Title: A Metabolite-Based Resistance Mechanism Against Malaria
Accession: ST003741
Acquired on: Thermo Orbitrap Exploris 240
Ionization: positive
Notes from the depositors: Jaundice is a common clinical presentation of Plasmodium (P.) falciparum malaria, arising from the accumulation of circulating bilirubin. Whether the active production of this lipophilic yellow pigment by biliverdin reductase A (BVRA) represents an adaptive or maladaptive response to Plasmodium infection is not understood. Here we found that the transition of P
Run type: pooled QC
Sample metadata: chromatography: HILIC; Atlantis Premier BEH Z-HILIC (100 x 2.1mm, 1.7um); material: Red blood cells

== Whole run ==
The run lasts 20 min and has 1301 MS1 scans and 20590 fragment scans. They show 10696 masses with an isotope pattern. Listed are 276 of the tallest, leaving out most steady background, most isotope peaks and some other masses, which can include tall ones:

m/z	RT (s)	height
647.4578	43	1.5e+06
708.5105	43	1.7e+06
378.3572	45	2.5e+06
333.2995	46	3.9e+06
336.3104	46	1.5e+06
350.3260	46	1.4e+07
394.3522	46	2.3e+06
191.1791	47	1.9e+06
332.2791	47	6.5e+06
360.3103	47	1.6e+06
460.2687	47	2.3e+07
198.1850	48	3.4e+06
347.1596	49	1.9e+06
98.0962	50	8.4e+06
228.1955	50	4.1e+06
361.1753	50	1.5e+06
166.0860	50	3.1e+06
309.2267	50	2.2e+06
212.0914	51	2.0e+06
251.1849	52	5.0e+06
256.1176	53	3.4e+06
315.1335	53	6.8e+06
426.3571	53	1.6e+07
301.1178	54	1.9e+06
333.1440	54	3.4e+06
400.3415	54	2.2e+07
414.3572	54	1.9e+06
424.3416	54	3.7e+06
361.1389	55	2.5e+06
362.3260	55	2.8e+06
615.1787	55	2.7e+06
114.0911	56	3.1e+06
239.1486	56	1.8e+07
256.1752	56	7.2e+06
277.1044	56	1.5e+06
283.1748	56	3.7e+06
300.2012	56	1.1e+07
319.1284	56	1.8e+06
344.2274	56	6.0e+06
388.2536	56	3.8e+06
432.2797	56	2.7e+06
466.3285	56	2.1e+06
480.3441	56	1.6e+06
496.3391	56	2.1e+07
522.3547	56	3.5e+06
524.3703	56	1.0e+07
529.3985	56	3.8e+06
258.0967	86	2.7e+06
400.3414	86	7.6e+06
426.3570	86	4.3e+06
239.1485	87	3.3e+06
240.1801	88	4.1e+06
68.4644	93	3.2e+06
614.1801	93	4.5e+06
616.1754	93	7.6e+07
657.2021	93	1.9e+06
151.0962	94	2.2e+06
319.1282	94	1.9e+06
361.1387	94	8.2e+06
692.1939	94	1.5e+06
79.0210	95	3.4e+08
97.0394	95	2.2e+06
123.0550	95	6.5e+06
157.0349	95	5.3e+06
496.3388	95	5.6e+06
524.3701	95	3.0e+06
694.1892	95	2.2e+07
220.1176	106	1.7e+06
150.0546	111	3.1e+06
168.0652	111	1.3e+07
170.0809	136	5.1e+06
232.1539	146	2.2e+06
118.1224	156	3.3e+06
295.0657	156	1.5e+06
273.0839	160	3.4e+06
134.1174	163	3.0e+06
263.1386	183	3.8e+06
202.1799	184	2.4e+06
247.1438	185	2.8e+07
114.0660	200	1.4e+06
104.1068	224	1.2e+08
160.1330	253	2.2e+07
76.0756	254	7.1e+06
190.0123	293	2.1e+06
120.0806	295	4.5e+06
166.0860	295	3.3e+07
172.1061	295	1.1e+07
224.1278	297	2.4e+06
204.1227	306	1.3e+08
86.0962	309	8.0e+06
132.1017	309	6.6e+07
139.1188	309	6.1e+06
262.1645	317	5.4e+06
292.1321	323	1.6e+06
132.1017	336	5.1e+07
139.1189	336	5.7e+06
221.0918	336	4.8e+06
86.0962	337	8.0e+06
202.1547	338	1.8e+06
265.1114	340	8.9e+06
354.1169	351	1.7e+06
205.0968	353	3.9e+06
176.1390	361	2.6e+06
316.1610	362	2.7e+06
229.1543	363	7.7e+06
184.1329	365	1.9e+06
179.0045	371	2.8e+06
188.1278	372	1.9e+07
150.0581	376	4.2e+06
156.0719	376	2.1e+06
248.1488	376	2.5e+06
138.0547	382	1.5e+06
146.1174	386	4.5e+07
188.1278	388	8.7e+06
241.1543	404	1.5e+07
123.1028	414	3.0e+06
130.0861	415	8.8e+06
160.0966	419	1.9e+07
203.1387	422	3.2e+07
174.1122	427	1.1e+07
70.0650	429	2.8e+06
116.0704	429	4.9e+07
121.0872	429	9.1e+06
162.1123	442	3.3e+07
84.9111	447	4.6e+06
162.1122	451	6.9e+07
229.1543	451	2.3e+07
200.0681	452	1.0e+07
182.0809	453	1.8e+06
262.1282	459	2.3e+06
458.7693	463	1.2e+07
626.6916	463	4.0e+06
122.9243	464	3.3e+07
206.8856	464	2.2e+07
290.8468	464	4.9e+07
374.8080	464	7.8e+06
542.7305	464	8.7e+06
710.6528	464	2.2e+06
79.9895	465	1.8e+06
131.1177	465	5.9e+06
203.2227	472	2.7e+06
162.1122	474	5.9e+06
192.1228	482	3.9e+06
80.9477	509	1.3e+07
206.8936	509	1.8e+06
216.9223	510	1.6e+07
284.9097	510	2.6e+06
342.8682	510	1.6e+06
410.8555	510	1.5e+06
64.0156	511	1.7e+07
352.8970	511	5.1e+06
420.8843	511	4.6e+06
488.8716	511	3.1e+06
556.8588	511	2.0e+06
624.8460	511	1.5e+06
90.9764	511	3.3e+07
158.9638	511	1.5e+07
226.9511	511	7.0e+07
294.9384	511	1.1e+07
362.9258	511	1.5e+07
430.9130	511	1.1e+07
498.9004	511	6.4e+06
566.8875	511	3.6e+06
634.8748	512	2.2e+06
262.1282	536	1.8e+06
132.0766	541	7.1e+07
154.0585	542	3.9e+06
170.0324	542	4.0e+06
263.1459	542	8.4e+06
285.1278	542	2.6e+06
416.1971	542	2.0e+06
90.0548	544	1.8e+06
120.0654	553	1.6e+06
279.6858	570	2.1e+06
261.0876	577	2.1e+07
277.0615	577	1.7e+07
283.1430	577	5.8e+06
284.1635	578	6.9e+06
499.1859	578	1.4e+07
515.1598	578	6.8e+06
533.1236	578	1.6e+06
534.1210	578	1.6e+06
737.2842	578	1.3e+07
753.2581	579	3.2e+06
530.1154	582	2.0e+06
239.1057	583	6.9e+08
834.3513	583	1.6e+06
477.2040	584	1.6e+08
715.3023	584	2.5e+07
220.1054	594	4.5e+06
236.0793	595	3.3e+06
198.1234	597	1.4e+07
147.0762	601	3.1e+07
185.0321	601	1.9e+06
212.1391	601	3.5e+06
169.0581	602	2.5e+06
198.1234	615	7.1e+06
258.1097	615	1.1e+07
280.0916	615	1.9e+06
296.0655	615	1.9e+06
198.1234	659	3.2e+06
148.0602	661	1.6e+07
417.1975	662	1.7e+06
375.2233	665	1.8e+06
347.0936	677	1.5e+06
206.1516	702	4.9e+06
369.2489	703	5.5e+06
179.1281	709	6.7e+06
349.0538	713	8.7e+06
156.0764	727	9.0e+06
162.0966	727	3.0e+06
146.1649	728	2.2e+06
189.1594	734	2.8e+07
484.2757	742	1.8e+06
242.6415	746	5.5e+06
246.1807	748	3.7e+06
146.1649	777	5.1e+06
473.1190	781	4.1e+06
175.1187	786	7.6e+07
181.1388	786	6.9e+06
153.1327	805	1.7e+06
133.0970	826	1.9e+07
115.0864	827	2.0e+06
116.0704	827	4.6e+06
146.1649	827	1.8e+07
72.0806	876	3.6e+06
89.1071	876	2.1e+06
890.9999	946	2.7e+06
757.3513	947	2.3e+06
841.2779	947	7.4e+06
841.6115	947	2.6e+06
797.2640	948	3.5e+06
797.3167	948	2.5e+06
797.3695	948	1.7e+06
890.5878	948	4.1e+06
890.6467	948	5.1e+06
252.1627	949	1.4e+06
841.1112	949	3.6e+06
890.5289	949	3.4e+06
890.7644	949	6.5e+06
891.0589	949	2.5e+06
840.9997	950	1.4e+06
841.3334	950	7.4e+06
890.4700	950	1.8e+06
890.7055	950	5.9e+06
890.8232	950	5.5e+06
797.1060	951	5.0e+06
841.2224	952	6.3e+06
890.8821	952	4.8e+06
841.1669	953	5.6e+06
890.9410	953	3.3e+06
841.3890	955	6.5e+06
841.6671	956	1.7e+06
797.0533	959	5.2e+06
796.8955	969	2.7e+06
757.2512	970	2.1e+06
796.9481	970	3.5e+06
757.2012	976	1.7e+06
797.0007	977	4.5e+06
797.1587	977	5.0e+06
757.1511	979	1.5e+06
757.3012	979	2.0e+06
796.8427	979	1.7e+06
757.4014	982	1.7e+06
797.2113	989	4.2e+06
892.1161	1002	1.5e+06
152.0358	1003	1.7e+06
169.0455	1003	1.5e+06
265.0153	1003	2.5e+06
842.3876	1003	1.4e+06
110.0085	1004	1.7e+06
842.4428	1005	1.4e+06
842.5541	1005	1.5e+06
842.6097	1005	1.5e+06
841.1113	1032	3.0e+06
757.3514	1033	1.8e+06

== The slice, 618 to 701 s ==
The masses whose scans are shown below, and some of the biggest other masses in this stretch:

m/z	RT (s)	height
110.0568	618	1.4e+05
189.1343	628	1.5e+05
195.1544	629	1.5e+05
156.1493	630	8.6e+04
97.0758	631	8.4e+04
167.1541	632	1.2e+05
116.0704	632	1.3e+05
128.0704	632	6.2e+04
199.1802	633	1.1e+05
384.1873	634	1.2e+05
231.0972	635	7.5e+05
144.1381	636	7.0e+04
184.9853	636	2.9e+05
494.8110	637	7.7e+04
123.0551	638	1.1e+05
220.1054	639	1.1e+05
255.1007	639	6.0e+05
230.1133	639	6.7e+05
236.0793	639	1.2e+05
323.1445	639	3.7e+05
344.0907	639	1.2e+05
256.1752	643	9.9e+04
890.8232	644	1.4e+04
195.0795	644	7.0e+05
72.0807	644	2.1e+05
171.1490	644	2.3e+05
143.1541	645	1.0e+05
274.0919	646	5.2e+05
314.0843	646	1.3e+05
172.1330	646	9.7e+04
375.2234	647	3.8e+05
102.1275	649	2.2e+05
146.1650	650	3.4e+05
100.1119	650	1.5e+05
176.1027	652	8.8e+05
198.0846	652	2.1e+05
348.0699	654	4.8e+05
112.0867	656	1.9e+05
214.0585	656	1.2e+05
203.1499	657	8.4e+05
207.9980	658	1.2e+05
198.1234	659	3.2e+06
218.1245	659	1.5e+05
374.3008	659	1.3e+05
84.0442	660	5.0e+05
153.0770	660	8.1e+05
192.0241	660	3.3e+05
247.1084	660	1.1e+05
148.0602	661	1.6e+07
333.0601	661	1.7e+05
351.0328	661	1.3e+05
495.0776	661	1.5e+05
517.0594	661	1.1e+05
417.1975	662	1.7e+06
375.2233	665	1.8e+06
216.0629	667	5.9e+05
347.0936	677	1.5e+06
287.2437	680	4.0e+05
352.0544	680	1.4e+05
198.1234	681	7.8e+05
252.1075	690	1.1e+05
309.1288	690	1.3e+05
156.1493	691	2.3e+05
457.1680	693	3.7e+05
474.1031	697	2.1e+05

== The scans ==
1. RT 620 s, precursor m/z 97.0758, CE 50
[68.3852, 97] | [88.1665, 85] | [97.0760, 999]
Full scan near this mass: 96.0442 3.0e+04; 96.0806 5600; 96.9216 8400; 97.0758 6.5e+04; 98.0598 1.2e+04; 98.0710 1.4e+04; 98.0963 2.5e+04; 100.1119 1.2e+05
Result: Ion formula probably C5H9N2+. This scan alone may not settle the call.

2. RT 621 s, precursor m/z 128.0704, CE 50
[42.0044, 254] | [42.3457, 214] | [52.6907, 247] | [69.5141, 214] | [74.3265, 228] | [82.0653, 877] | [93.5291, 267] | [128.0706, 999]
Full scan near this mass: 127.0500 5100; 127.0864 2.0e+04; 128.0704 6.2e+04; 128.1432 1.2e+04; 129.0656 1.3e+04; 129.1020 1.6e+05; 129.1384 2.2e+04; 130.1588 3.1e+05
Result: The ion is C6H10NO2+. This scan alone may not settle the call.

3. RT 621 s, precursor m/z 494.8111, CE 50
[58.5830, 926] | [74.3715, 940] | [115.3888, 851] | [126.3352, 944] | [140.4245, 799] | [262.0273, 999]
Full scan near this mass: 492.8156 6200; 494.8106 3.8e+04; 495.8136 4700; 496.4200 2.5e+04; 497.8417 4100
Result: Reads as inorganic or metal-containing ion. This scan alone may not settle the call.

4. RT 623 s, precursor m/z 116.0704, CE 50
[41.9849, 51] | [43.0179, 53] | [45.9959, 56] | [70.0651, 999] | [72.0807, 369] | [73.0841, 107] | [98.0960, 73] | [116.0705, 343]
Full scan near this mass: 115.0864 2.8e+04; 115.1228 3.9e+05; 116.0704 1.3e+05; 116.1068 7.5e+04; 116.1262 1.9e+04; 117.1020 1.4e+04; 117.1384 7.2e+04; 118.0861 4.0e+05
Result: Likely Proline, O=C(O)C1CCCN1 or a close isomer (C5H9NO2, [M+H]+). Likely class: Carboxylic acids and derivatives.
Peak formulas, by exact mass: 43.0179 = C2H3O+; 70.0651 = C4H8N+; 72.0807 = C4H10N+; 116.0705 = C5H10NO2+ (precursor)
Ranked candidates for C5H9NO2 [M+H]+: Proline, O=C(O)C1CCCN1 (47%); not listed (53%)

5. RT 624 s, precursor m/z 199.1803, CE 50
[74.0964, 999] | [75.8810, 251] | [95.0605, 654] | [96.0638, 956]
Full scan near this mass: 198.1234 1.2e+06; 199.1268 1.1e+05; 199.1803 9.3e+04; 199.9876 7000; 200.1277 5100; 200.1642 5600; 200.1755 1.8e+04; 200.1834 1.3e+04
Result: Likely formula C11H22N2O ([M+H]+, ion C11H23N2O+). The spectrum may be mixed.
Peak formulas, by exact mass: 74.0964 = C4H12N+; 95.0605 = C5H7N2+

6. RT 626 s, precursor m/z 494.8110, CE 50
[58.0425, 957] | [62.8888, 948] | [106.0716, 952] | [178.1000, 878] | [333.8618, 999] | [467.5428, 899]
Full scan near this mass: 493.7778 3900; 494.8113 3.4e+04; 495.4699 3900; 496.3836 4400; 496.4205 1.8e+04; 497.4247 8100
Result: Reads as inorganic or metal-containing ion. This scan alone may not settle the call.

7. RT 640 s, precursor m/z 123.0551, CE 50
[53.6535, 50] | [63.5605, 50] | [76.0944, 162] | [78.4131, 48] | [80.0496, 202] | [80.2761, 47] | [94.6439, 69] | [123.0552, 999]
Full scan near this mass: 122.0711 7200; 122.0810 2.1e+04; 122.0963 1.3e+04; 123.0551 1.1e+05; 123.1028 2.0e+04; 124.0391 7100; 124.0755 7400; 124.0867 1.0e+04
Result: The ion is C6H7N2O+. This scan alone may not settle the call.

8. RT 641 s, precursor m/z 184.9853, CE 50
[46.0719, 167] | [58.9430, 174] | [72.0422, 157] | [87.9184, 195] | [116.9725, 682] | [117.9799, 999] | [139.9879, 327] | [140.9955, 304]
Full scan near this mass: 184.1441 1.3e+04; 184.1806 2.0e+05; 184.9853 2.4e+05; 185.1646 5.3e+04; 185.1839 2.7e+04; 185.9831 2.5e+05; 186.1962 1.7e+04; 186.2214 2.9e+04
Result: Reads as inorganic or metal-containing ion.

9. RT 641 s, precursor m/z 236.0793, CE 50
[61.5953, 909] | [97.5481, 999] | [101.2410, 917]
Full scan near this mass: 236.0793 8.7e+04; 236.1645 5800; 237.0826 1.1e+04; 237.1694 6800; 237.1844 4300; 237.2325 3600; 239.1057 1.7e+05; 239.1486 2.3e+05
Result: The ion is C9H15KN3O2+. This ion alone may not settle the call. Some main peaks are unassigned, so the spectrum may be mixed.

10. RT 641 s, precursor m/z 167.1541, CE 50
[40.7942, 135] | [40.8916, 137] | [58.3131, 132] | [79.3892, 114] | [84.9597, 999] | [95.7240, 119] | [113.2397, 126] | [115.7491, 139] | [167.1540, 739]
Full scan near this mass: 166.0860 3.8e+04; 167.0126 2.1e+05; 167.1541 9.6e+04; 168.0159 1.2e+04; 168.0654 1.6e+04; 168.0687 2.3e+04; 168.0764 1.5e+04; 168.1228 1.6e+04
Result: Reads as inorganic or metal-containing ion. This scan alone may not settle the call. The spectrum may be mixed.

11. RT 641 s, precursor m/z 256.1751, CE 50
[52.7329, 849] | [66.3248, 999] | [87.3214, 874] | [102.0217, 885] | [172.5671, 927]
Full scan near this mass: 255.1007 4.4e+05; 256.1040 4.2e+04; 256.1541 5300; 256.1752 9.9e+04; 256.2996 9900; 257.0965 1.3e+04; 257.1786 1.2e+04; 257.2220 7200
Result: The ion is C10H26NO6+. This ion alone may not settle the call. Some main peaks are unassigned, so the spectrum may be mixed.

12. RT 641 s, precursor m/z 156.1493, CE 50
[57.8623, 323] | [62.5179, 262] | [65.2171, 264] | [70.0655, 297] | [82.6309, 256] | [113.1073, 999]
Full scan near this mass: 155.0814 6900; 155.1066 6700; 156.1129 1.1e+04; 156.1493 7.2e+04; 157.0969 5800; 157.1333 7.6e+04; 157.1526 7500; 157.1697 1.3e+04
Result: Likely formula C8H17N3 ([M+H]+, ion C8H18N3+).
Peak formulas, by exact mass: 70.0655 = C4H8N+; 113.1073 = C6H13N2+

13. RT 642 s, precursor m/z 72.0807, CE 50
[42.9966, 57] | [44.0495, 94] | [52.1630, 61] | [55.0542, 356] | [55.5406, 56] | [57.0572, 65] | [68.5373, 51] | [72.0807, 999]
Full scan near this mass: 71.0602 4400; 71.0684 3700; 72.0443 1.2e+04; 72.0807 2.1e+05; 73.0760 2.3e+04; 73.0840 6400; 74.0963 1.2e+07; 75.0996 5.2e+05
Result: Likely formula C4H9N ([M+H]+, ion C4H10N+).
Peak formulas, by exact mass: 44.0495 = C2H6N+; 55.0542 = C4H7+; 72.0807 = C4H10N+ (precursor)
Ranked candidates: Pyrrolidine, C1CCNC1 as [M+H]+ (21%); 1-amino-2-methylpropan-2-ol, CC(C)(O)CN as [M+H-H2O]+ (5%); not listed (74%)

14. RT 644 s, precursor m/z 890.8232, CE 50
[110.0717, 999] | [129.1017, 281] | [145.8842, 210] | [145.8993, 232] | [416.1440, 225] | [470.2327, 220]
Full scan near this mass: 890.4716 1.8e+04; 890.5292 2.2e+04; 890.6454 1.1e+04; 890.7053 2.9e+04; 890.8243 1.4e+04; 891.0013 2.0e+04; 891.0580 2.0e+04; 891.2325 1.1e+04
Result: Low-mass fragments fit 129.1017 C6H13N2O+, 110.0717 C5H8N3+. Commonly read as 110.0717 (histidine immonium), though other structures fit. No confident formula. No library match. The spectrum may be mixed.

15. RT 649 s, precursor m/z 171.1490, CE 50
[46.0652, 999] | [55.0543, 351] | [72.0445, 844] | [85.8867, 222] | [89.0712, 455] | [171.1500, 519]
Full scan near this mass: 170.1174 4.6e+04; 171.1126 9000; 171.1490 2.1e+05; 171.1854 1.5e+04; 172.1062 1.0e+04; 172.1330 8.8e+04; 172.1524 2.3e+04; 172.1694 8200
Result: Likely formula C9H18N2O ([M+H]+, ion C9H19N2O+). Likely class: Organic carbonic acids and derivatives.
Peak formulas, by exact mass: 46.0652 = C2H8N+; 55.0543 = C4H7+; 72.0445 = C3H6NO+; 89.0712 = C3H9N2O+; 171.1500 = C9H19N2O+ (precursor)
Ranked candidates for C9H18N2O [M+H]+: 3-Cyclohexyl-1,1-dimethylurea, CN(C)C(=O)NC1CCCCC1 (31%); not listed (69%)

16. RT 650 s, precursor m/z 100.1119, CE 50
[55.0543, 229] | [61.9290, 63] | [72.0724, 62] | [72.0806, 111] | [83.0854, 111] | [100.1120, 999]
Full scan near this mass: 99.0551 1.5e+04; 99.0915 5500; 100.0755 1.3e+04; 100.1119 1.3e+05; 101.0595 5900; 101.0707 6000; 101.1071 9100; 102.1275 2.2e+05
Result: The ion is C6H14N+.
Peak formulas, by exact mass: 55.0543 = C4H7+; 72.0806 = C4H10N+; 83.0854 = C6H11+; 100.1120 = C6H14N+ (precursor)

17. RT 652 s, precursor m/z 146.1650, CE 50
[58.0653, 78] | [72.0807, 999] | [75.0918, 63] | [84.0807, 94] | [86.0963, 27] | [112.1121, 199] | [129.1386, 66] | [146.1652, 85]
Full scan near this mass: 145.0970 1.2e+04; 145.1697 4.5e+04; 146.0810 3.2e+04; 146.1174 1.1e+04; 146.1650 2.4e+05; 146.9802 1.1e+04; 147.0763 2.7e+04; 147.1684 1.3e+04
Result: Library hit: spermidine; C7H19N3; [M+H]+; NCCCCNCCCN.
Peak formulas, by exact mass: 58.0653 = C3H8N+; 72.0807 = C4H10N+ from *CCCCN; 75.0918 = C3H11N2+; 129.1386 = C7H17N2+; 146.1652 = C7H20N3+ (precursor)

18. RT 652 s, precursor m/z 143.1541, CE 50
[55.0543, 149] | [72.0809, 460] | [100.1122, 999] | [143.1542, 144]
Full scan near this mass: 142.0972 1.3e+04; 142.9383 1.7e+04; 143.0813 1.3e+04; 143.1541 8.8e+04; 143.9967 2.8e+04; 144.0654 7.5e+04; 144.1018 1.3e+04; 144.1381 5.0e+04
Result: The ion is C8H19N2+.
Peak formulas, by exact mass: 55.0543 = C4H7+; 72.0809 = C4H10N+; 100.1122 = C6H14N+; 143.1542 = C8H19N2+ (precursor)

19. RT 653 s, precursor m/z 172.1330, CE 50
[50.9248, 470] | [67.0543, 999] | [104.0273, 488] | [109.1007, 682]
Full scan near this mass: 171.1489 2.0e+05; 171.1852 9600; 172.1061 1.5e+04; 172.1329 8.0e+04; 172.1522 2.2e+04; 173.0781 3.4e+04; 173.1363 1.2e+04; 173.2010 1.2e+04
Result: The ion is C9H18NO2+.
Peak formulas, by exact mass: 67.0543 = C5H7+; 109.1007 = C8H13+

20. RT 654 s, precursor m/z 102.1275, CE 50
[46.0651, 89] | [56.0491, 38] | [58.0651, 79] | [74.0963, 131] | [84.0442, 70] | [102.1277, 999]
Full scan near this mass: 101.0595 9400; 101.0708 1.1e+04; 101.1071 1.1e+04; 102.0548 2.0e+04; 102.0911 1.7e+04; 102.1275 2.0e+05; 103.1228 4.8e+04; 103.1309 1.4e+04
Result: The ion is C6H16N+.
Peak formulas, by exact mass: 46.0651 = C2H8N+; 58.0651 = C3H8N+; 74.0963 = C4H12N+; 102.1277 = C6H16N+ (precursor)

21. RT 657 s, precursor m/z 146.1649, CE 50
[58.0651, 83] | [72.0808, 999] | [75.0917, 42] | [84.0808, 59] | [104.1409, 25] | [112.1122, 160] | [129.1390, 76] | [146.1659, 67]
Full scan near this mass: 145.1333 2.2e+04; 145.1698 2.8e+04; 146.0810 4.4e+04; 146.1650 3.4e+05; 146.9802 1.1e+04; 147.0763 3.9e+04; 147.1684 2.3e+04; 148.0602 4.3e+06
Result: Level 2: spermidine | C7H19N3 | [M+H]+ | NCCCCNCCCN.
Peak formulas, by exact mass: 58.0651 = C3H8N+; 72.0808 = C4H10N+ from *CCCCN; 75.0917 = C3H11N2+; 129.1390 = C7H17N2+; 146.1659 = C7H20N3+ (precursor)

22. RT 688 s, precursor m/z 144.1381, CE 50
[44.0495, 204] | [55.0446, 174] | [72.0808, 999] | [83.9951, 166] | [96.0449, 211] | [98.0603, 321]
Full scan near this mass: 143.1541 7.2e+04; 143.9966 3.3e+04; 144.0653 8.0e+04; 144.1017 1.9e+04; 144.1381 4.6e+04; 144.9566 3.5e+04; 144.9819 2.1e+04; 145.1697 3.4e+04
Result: The ion is C8H18NO+.
Peak formulas, by exact mass: 44.0495 = C2H6N+; 72.0808 = C4H10N+

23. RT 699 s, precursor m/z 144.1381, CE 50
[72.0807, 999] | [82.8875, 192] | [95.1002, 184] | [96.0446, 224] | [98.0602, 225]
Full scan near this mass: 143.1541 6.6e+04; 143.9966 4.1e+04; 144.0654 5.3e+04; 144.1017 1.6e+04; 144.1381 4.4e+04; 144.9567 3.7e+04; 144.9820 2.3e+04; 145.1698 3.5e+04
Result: Likely formula C8H17NO ([M+H]+, ion C8H18NO+). The spectrum may be mixed.
Peak formulas, by exact mass: 72.0807 = C4H10N+

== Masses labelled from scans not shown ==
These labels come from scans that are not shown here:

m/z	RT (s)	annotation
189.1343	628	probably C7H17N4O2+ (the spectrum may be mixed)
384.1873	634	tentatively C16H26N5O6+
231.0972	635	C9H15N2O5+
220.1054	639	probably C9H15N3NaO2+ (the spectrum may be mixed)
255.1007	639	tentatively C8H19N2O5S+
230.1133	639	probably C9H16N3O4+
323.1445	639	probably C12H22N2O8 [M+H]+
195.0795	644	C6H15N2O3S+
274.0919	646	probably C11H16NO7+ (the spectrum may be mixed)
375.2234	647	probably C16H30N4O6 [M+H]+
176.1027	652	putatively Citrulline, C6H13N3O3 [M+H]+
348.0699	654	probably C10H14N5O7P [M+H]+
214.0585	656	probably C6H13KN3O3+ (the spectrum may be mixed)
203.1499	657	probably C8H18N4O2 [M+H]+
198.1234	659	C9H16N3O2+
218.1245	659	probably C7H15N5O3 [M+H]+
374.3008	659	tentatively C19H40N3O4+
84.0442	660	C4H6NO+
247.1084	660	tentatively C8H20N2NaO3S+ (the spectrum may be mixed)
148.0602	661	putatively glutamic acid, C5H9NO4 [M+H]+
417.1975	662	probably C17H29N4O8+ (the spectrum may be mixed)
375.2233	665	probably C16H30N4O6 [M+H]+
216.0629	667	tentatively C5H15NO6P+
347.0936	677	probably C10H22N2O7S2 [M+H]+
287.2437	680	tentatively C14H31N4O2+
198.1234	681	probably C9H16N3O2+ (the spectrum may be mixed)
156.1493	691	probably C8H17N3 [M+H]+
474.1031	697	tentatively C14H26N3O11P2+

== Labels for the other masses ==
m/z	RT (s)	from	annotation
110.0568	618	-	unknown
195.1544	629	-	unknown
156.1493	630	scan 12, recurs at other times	probably C8H17N3 [M+H]+ (perhaps background, or a peak's tail)
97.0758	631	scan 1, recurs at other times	tentatively C5H9N2+ (perhaps background, or a peak's tail)
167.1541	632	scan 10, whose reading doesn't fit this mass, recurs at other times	unknown (perhaps background, or a peak's tail)
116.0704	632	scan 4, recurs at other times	likely Proline or an isomer, C5H9NO2 [M+H]+ (perhaps background, or a peak's tail)
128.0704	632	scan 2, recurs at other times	probably C6H10NO2+ (perhaps background, or a peak's tail)
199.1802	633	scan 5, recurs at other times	probably C11H22N2O [M+H]+ (the spectrum may be mixed) (perhaps background, or a peak's tail)
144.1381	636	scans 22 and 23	probably C8H17NO [M+H]+ (the spectrum may be mixed)
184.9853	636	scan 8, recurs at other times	probably an inorganic or metal-containing ion (perhaps background, or a peak's tail)
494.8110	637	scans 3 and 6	probably an inorganic or metal-containing ion
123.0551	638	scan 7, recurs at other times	probably C6H7N2O+ (perhaps background, or a peak's tail)
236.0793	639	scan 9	probably C9H15KN3O2+ (the spectrum may be mixed)
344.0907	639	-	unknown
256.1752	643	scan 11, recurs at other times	probably C10H26NO6+ (the spectrum may be mixed) (perhaps background, or a peak's tail)
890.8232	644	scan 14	unknown
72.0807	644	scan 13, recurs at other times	probably C4H9N [M+H]+ (perhaps background, or a peak's tail)
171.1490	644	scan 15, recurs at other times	probably C9H18N2O [M+H]+ (perhaps background, or a peak's tail)
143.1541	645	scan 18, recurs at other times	C8H19N2+ (perhaps background, or a peak's tail)
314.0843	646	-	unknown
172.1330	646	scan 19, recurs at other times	C9H18NO2+ (perhaps background, or a peak's tail)
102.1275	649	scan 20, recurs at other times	C6H16N+ (perhaps background, or a peak's tail)
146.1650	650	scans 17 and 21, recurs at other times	putatively spermidine, C7H19N3 [M+H]+ (perhaps background, or a peak's tail)
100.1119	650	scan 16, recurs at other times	C6H14N+ (perhaps background, or a peak's tail)
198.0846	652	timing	probably [M+Na]+ of the molecule that gives 176.1027 (putatively Citrulline)
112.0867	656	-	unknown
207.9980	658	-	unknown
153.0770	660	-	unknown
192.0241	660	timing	probably [M+2Na-H]+ of the molecule that gives 148.0602 (putatively glutamic acid)
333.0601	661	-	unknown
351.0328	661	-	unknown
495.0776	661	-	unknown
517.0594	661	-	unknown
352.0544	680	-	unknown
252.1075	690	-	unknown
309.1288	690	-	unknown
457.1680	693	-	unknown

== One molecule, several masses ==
- At 652 s, 2 masses probably come from one molecule, putatively Citrulline (C6H13N3O3): 176.1027 [M+H]+ and 198.0846 [M+Na]+.
- At 661 s, 2 masses probably come from one molecule, putatively glutamic acid (C5H9NO4): 148.0602 [M+H]+ and 192.0241 [M+2Na-H]+.